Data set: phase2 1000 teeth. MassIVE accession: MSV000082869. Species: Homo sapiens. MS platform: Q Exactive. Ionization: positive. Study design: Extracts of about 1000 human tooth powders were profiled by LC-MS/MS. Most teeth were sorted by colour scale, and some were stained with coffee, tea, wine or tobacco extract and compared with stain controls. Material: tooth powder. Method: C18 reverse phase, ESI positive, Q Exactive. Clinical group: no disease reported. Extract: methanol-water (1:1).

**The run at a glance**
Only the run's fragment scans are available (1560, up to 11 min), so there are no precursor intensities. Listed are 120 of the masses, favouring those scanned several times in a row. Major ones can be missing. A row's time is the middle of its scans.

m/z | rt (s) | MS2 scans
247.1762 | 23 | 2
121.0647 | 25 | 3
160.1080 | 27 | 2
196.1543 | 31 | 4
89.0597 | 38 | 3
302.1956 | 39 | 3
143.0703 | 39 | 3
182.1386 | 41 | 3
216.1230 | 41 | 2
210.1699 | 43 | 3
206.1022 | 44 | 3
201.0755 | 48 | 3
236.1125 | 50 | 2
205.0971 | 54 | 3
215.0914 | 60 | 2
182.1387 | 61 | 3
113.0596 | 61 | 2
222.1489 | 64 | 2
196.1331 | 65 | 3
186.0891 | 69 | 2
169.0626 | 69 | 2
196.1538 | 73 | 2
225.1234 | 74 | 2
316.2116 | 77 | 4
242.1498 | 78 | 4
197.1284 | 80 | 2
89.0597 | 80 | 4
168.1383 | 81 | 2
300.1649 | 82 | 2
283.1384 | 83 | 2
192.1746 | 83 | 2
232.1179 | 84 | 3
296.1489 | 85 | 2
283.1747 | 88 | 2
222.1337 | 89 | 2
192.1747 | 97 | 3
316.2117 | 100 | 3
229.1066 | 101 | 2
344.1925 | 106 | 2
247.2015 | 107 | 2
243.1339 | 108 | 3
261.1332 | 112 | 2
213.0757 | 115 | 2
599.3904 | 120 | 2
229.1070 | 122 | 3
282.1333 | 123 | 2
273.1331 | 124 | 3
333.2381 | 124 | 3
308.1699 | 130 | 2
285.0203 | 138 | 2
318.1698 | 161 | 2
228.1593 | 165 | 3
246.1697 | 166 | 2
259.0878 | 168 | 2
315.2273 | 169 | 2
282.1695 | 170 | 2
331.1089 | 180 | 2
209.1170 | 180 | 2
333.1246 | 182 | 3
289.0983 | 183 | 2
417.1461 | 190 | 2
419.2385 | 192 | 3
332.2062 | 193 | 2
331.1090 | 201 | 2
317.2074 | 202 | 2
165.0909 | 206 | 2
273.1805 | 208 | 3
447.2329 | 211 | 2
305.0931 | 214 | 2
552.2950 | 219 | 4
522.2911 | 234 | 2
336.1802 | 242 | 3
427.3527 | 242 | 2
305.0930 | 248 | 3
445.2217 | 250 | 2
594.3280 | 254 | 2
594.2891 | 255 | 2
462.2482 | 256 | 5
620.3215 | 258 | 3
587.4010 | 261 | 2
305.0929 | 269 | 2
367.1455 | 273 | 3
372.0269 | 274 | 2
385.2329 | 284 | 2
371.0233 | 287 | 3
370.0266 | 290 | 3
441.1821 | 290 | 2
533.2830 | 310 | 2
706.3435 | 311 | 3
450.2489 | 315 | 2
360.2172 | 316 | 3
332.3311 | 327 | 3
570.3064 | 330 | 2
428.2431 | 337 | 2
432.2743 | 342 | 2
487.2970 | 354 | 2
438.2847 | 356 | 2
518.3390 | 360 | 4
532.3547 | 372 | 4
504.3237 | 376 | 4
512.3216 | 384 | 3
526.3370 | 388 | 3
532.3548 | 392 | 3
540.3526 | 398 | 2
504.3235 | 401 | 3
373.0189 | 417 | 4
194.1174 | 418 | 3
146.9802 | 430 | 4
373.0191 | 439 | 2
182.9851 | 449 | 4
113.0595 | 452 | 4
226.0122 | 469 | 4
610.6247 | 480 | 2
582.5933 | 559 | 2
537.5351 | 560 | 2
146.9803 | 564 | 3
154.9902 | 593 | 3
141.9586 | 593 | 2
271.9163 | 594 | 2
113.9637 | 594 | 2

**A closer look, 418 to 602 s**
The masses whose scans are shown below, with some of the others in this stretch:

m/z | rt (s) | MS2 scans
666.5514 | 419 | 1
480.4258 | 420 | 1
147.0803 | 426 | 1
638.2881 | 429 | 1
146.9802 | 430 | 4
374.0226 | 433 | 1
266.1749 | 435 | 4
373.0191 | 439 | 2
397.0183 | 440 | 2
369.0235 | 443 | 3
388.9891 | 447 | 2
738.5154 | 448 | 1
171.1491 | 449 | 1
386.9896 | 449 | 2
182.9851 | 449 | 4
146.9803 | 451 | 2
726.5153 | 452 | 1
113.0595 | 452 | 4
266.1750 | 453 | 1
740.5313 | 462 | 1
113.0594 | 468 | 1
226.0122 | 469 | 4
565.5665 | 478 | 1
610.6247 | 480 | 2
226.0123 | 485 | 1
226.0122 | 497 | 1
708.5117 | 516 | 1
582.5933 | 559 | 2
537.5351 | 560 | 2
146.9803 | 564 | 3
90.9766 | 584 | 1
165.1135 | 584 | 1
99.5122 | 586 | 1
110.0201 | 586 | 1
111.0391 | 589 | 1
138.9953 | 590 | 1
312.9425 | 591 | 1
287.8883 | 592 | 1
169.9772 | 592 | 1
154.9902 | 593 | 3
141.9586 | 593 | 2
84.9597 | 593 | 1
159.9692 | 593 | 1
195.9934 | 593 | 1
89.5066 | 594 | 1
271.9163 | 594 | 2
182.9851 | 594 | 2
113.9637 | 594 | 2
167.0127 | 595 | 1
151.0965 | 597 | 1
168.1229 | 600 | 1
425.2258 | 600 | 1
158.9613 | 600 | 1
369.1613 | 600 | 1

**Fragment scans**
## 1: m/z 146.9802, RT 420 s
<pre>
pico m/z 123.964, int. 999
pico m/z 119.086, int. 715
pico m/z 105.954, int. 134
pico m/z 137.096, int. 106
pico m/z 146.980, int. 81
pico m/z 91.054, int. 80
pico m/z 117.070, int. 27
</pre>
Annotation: Unassigned.

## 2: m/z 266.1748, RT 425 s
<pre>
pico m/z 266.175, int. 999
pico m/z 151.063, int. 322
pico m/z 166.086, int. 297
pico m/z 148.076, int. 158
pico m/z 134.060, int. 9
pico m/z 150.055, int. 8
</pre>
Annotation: Likely formula C15H23NO3 ([M+H]+, ion C15H24NO3+). (p = 1.00).
Assigned peaks: 148.076 = C9H10NO+; 151.063 = C8H9NO2+•; 166.086 = C9H12NO2+; 266.175 = precursor
Chance of each structure for C15H23NO3 [M+H]+: 2-butoxyethyl 4-(dimethylamino)benzoate, CCCCOCCOC(=O)c1ccc(N(C)C)cc1 (46%); 6-hydroxyhexyl 4-(dimethylamino)benzoate, CN(C)c1ccc(C(=O)OCCCCCCO)cc1 (23%); other (31%)

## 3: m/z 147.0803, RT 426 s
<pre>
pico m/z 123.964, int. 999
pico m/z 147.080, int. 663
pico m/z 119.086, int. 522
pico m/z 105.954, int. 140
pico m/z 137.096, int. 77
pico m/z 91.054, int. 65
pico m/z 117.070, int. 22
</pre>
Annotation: Composition C10H11O+; not identified further.

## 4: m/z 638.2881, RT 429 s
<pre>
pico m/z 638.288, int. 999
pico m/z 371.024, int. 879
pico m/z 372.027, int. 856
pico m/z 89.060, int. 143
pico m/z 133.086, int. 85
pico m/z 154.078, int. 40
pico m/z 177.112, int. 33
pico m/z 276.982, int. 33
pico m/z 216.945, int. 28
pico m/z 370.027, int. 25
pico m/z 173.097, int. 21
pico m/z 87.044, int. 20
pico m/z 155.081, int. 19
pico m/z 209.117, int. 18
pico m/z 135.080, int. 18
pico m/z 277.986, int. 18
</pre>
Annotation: Low-mass fragments fit 133.086 C6H13O3+, 89.060 C4H9O2+.

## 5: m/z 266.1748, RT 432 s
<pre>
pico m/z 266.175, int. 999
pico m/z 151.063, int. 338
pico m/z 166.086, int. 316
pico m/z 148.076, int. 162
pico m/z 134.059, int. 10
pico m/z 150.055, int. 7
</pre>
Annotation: Likely formula C15H23NO3 ([M+H]+, ion C15H24NO3+). (p = 1.00).
Assigned peaks: 148.076 = C9H10NO+; 151.063 = C8H9NO2+•; 166.086 = C9H12NO2+; 266.175 = precursor
Chance of each structure for C15H23NO3 [M+H]+: 2-butoxyethyl 4-(dimethylamino)benzoate, CCCCOCCOC(=O)c1ccc(N(C)C)cc1 (46%); 6-hydroxyhexyl 4-(dimethylamino)benzoate, CN(C)c1ccc(C(=O)OCCCCCCO)cc1 (23%); other (31%)

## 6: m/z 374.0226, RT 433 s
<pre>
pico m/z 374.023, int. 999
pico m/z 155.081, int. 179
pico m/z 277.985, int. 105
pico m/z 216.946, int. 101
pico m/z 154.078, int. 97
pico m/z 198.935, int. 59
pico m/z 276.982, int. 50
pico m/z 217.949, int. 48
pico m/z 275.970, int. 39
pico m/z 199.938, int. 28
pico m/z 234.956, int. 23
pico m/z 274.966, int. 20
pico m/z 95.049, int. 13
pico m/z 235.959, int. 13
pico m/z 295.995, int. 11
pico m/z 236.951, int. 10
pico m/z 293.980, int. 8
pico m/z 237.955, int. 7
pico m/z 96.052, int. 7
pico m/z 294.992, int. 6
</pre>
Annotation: Likely inorganic or metal-containing ion. (p = 0.80)

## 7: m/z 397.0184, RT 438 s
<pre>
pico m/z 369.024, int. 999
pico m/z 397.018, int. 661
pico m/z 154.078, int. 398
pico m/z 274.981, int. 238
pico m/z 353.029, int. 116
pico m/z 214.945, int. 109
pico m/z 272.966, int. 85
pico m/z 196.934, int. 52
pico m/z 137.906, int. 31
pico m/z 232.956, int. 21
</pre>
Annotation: Neutral losses: CO to 369.024, CO2 to 353.029. Tentative formulas, best first: C19H14BrN2O3+, score 0.15.

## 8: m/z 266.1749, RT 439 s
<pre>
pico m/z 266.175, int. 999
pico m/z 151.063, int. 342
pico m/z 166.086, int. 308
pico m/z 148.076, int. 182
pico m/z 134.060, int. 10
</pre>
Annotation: Likely formula C15H23NO3 ([M+H]+, ion C15H24NO3+). (p = 1.00).
Assigned peaks: 148.076 = C9H10NO+; 151.063 = C8H9NO2+•; 166.086 = C9H12NO2+; 266.175 = precursor
Chance of each structure for C15H23NO3 [M+H]+: 2-butoxyethyl 4-(dimethylamino)benzoate, CCCCOCCOC(=O)c1ccc(N(C)C)cc1 (46%); 6-hydroxyhexyl 4-(dimethylamino)benzoate, CN(C)c1ccc(C(=O)OCCCCCCO)cc1 (23%); other (31%)

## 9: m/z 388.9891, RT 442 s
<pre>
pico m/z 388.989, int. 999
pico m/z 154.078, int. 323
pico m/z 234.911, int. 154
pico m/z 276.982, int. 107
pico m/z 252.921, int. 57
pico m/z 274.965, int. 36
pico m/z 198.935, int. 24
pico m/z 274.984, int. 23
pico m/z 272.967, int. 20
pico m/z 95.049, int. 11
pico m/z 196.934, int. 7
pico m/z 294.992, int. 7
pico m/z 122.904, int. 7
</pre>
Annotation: Likely inorganic or metal-containing ion. (p = 0.80)

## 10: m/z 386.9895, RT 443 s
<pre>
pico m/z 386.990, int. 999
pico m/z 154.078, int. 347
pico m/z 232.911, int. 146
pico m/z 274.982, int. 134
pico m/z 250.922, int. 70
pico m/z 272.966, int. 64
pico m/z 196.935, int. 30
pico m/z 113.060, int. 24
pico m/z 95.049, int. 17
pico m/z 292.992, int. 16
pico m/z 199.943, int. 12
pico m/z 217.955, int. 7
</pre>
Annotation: Likely inorganic or metal-containing ion. (p = 0.80)

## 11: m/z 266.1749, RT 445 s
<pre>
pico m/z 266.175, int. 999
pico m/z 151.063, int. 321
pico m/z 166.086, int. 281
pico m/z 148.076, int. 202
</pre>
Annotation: Likely formula C15H23NO3 ([M+H]+, ion C15H24NO3+). (p = 1.00). Likely class: Benzene and substituted derivatives.
Assigned peaks: 148.076 = C9H10NO+; 151.063 = C8H9NO2+•; 166.086 = C9H12NO2+; 266.175 = precursor
Chance of each structure for C15H23NO3 [M+H]+: 2-butoxyethyl 4-(dimethylamino)benzoate, CCCCOCCOC(=O)c1ccc(N(C)C)cc1 (46%); 6-hydroxyhexyl 4-(dimethylamino)benzoate, CN(C)c1ccc(C(=O)OCCCCCCO)cc1 (23%); other (31%)

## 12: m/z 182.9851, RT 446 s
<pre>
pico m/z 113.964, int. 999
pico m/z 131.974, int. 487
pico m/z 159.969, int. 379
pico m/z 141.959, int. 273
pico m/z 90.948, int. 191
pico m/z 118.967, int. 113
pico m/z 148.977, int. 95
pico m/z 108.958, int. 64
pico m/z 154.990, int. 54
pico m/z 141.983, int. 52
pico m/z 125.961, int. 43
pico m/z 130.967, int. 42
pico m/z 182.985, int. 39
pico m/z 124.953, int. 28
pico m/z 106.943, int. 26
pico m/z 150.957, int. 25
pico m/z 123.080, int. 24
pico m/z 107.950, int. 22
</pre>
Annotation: Probably not a sample metabolite as such: iron adduct ion, FeC5H7N2O2+. (p = 0.91)

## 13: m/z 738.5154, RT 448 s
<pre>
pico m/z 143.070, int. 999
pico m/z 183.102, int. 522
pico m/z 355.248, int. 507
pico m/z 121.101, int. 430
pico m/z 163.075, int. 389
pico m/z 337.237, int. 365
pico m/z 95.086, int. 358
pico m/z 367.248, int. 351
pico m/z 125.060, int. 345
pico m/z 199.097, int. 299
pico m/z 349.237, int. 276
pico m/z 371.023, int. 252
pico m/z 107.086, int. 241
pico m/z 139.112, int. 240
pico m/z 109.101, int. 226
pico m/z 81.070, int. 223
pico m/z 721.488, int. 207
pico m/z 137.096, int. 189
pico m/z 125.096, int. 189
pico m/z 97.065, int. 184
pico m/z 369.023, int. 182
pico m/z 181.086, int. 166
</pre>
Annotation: Likely formula C41H68O10 ([M+NH4]+, ion C41H72NO10+). (p = 0.92).
Assigned peaks: 81.070 = C6H9+; 95.086 = C7H11+; 97.065 = C6H9O+; 107.086 = C8H11+; 109.101 = C8H13+; 121.101 = C9H13+; 125.060 = C7H9O2+; 125.096 = C8H13O+; 137.096 = C9H13O+; 139.112 = C9H15O+; 143.070 = C7H11O3+; 163.075 = C10H11O2+; 181.086 = C10H13O3+; 183.102 = C10H15O3+; 199.097 = C10H15O4+; 337.237 = C20H33O4+; 349.237 = C21H33O4+; 355.248 = C20H35O5+; 367.248 = C21H35O5+; 721.488 = C41H69O10+

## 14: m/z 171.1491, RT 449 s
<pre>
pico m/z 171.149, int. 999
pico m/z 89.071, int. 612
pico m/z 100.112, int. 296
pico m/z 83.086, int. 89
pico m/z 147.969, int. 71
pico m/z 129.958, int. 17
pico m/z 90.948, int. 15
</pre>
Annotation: Likely formula C9H18N2O ([M+H]+, ion C9H19N2O+). (p = 0.98).
Assigned peaks: 83.086 = C6H11+; 89.071 = C3H9N2O+; 100.112 = C6H14N+; 171.149 = precursor
Chance of each structure for C9H18N2O [M+H]+: 1-Cyclohexyl-3-ethylurea, CCNC(=O)NC1CCCCC1 (24%); 2-amino-N-cyclohexylpropanamide, CC(N)C(=O)NC1CCCCC1 (7%); other (69%)

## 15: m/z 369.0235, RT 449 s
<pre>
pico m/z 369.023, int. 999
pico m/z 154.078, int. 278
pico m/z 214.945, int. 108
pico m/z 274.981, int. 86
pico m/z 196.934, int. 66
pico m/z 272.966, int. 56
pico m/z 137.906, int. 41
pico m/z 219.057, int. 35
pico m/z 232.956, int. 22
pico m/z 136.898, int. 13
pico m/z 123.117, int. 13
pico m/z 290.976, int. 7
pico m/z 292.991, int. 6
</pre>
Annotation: Likely inorganic or metal-containing ion. (p = 0.80)

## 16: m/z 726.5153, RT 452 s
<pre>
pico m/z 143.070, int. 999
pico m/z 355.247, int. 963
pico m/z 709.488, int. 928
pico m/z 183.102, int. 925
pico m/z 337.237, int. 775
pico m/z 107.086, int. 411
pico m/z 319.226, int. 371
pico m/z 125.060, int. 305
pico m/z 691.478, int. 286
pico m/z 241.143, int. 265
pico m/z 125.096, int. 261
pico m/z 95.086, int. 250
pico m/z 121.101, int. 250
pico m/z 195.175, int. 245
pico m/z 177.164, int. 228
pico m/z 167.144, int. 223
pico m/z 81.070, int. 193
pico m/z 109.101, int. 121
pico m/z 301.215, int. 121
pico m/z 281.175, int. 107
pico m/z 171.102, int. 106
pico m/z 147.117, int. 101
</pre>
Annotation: Composition C40H72NO10+; not identified further. (p = 0.98).
Assigned peaks: 81.070 = C6H9+; 95.086 = C7H11+; 107.086 = C8H11+; 109.101 = C8H13+; 121.101 = C9H13+; 125.060 = C7H9O2+; 125.096 = C8H13O+; 143.070 = C7H11O3+; 147.117 = C11H15+; 167.144 = C11H19O+; 171.102 = C9H15O3+; 177.164 = C13H21+; 183.102 = C10H15O3+; 195.175 = C13H23O+; 241.143 = C13H21O4+; 281.175 = C16H25O4+; 301.215 = C20H29O2+; 319.226 = C20H31O3+; 337.237 = C20H33O4+; 355.247 = C20H35O5+; 691.478 = C40H67O9+; 709.488 = C40H69O10+

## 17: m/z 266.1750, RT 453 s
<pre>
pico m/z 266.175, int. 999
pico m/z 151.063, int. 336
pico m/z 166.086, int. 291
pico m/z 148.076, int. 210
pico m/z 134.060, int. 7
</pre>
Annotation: Likely formula C15H23NO3 ([M+H]+, ion C15H24NO3+). (p = 1.00).
Assigned peaks: 148.076 = C9H10NO+; 151.063 = C8H9NO2+•; 166.086 = C9H12NO2+; 266.175 = precursor
Chance of each structure for C15H23NO3 [M+H]+: 2-butoxyethyl 4-(dimethylamino)benzoate, CCCCOCCOC(=O)c1ccc(N(C)C)cc1 (46%); 6-hydroxyhexyl 4-(dimethylamino)benzoate, CN(C)c1ccc(C(=O)OCCCCCCO)cc1 (23%); other (31%)

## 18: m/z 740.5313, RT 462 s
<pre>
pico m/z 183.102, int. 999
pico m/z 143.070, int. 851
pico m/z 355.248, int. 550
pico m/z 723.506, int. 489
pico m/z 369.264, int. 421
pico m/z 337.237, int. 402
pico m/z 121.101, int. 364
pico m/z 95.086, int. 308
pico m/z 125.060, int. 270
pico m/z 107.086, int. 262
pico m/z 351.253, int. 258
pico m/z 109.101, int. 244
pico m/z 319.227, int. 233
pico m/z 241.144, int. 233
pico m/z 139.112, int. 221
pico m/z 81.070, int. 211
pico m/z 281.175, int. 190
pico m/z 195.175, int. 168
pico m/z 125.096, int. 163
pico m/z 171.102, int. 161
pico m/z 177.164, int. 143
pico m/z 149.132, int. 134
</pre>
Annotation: Likely formula C41H70O10 ([M+NH4]+, ion C41H74NO10+). (p = 0.99).
Assigned peaks: 81.070 = C6H9+; 95.086 = C7H11+; 107.086 = C8H11+; 109.101 = C8H13+; 121.101 = C9H13+; 125.060 = C7H9O2+; 125.096 = C8H13O+; 139.112 = C9H15O+; 143.070 = C7H11O3+; 149.132 = C11H17+; 171.102 = C9H15O3+; 177.164 = C13H21+; 183.102 = C10H15O3+; 195.175 = C13H23O+; 241.144 = C13H21O4+; 281.175 = C16H25O4+; 319.227 = C20H31O3+; 337.237 = C20H33O4+; 351.253 = C21H35O4+; 355.248 = C20H35O5+; 369.264 = C21H37O5+; 723.506 = C41H71O10+

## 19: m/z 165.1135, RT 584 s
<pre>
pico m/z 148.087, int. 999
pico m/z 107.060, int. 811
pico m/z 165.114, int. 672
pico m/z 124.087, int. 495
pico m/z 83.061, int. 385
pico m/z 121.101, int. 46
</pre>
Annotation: Composition C8H13N4+; not identified further. (p = 1.00).
Assigned peaks: 83.061 = C4H7N2+; 107.060 = C6H7N2+; 124.087 = C6H10N3+; 148.087 = C8H10N3+; 165.114 = precursor

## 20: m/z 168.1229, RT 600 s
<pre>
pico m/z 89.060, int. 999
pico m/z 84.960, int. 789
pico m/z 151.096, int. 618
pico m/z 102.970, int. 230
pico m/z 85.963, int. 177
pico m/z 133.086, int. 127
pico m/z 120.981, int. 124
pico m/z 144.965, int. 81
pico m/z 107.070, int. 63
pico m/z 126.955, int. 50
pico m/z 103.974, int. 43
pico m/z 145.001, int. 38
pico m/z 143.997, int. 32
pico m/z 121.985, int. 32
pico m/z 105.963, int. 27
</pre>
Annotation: [M+NH4]+ of C6H14O4; a weak lead is Triethylene glycol, OCCOCCOCCO or something close to it. (p = 0.53).
Assigned peaks: 89.060 = C4H9O2+; 107.070 = C4H11O3+; 133.086 = C6H13O3+; 151.096 = C6H15O4+
Chance of each structure for C6H14O4 [M+NH4]+: Triethylene glycol, OCCOCCOCCO (48%); other (52%)

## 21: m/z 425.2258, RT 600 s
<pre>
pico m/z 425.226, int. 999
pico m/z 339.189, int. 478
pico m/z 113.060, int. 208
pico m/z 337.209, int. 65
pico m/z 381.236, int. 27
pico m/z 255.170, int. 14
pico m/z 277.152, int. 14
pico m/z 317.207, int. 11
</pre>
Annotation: Likely formula C19H34N2O7 ([M+Na]+, ion C19H34N2NaO7+). (p = 0.88).
Assigned peaks: 113.060 = C6H9O2+; 337.209 = C16H30N2NaO4+; 339.189 = C15H28N2NaO5+; 381.236 = C18H34N2NaO5+; 425.226 = precursor
Chance of each structure for C19H34N2O7 [M+Na]+: C=C(C)C(=O)OCCOC(=O)NCC(C)(C)CC(C)CCNC(=O)OCCO (11%); C=C(C)C(=O)OCCOC(=O)NCCC(C)CC(C)(C)CNC(=O)OCCO (9%); C=C(C)C(=O)OCCOC(=O)NCC(C)CC(C)(C)CCNC(=O)OCCO (in silico) (7%); C=C(C)C(=O)OCCOC(=O)NCCC(C)(C)CC(C)CNC(=O)OCCO (in silico) (6%); other (67%)

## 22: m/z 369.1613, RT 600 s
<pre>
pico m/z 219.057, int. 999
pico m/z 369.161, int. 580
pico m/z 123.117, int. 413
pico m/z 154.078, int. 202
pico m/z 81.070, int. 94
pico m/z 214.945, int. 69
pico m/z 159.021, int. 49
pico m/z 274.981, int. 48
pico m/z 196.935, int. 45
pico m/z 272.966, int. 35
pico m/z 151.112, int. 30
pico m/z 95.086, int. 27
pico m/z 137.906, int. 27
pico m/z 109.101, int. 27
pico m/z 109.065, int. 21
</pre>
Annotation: Tentative formulas, best first: C23H26ClO2+, score 0.67. If C23H26ClO2+: fragment formulas: 219.057 C13H12ClO+, 159.021 C7H8ClO2+, 123.117 C9H15+, 81.070 C6H9+.

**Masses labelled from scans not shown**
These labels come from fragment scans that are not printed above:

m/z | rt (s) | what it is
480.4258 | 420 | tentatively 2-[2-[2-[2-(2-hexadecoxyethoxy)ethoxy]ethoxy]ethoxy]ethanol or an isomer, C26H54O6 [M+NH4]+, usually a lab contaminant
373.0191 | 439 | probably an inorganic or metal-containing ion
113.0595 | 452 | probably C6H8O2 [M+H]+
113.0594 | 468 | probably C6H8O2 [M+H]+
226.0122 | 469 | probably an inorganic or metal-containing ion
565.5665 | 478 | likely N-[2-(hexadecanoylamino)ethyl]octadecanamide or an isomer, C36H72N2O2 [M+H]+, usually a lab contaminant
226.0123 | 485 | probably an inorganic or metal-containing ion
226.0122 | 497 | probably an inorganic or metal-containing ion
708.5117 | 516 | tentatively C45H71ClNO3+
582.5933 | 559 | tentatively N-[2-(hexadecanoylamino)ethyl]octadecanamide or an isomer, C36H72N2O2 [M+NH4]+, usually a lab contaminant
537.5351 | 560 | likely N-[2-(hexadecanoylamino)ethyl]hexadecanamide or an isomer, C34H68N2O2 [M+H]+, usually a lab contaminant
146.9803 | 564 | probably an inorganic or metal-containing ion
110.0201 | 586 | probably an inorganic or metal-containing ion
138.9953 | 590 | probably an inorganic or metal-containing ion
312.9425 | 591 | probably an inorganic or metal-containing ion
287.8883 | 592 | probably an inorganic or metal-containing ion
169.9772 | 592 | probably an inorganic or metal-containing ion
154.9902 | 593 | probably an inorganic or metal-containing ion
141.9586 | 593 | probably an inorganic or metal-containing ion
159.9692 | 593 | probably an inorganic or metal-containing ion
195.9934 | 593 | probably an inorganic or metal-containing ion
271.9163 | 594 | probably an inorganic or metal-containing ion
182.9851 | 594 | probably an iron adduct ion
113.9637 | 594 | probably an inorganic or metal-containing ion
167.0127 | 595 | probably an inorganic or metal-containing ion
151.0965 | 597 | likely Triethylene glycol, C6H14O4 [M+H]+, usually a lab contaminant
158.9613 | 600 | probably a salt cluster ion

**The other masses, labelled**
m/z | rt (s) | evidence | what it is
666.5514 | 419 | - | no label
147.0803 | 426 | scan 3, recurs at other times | probably C10H11O+ (perhaps background, or a peak's tail)
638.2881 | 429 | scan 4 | no label
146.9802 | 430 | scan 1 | no label
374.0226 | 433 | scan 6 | probably an inorganic or metal-containing ion
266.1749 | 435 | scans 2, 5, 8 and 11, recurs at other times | probably C15H23NO3 [M+H]+ (perhaps background, or a peak's tail)
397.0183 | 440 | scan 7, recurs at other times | no label (perhaps background, or a peak's tail)
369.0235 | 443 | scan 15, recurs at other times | probably an inorganic or metal-containing ion (perhaps background, or a peak's tail)
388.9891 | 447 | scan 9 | probably an inorganic or metal-containing ion
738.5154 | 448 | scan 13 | probably C41H68O10 [M+NH4]+
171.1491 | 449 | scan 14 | probably C9H18N2O [M+H]+
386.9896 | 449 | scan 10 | probably an inorganic or metal-containing ion
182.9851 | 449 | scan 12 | probably an iron adduct ion
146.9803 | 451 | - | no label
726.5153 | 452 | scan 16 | C40H72NO10+
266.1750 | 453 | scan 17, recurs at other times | probably C15H23NO3 [M+H]+ (perhaps background, or a peak's tail)
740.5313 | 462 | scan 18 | probably C41H70O10 [M+NH4]+
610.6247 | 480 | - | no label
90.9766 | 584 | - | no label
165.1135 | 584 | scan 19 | C8H13N4+
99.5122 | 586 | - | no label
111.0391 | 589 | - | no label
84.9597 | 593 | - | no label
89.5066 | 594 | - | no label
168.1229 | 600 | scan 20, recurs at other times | tentatively Triethylene glycol or an isomer, C6H14O4 [M+NH4]+, usually a lab contaminant (perhaps background, or a peak's tail)
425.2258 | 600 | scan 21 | probably C19H34N2O7 [M+Na]+
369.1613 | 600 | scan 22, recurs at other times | no label (perhaps background, or a peak's tail)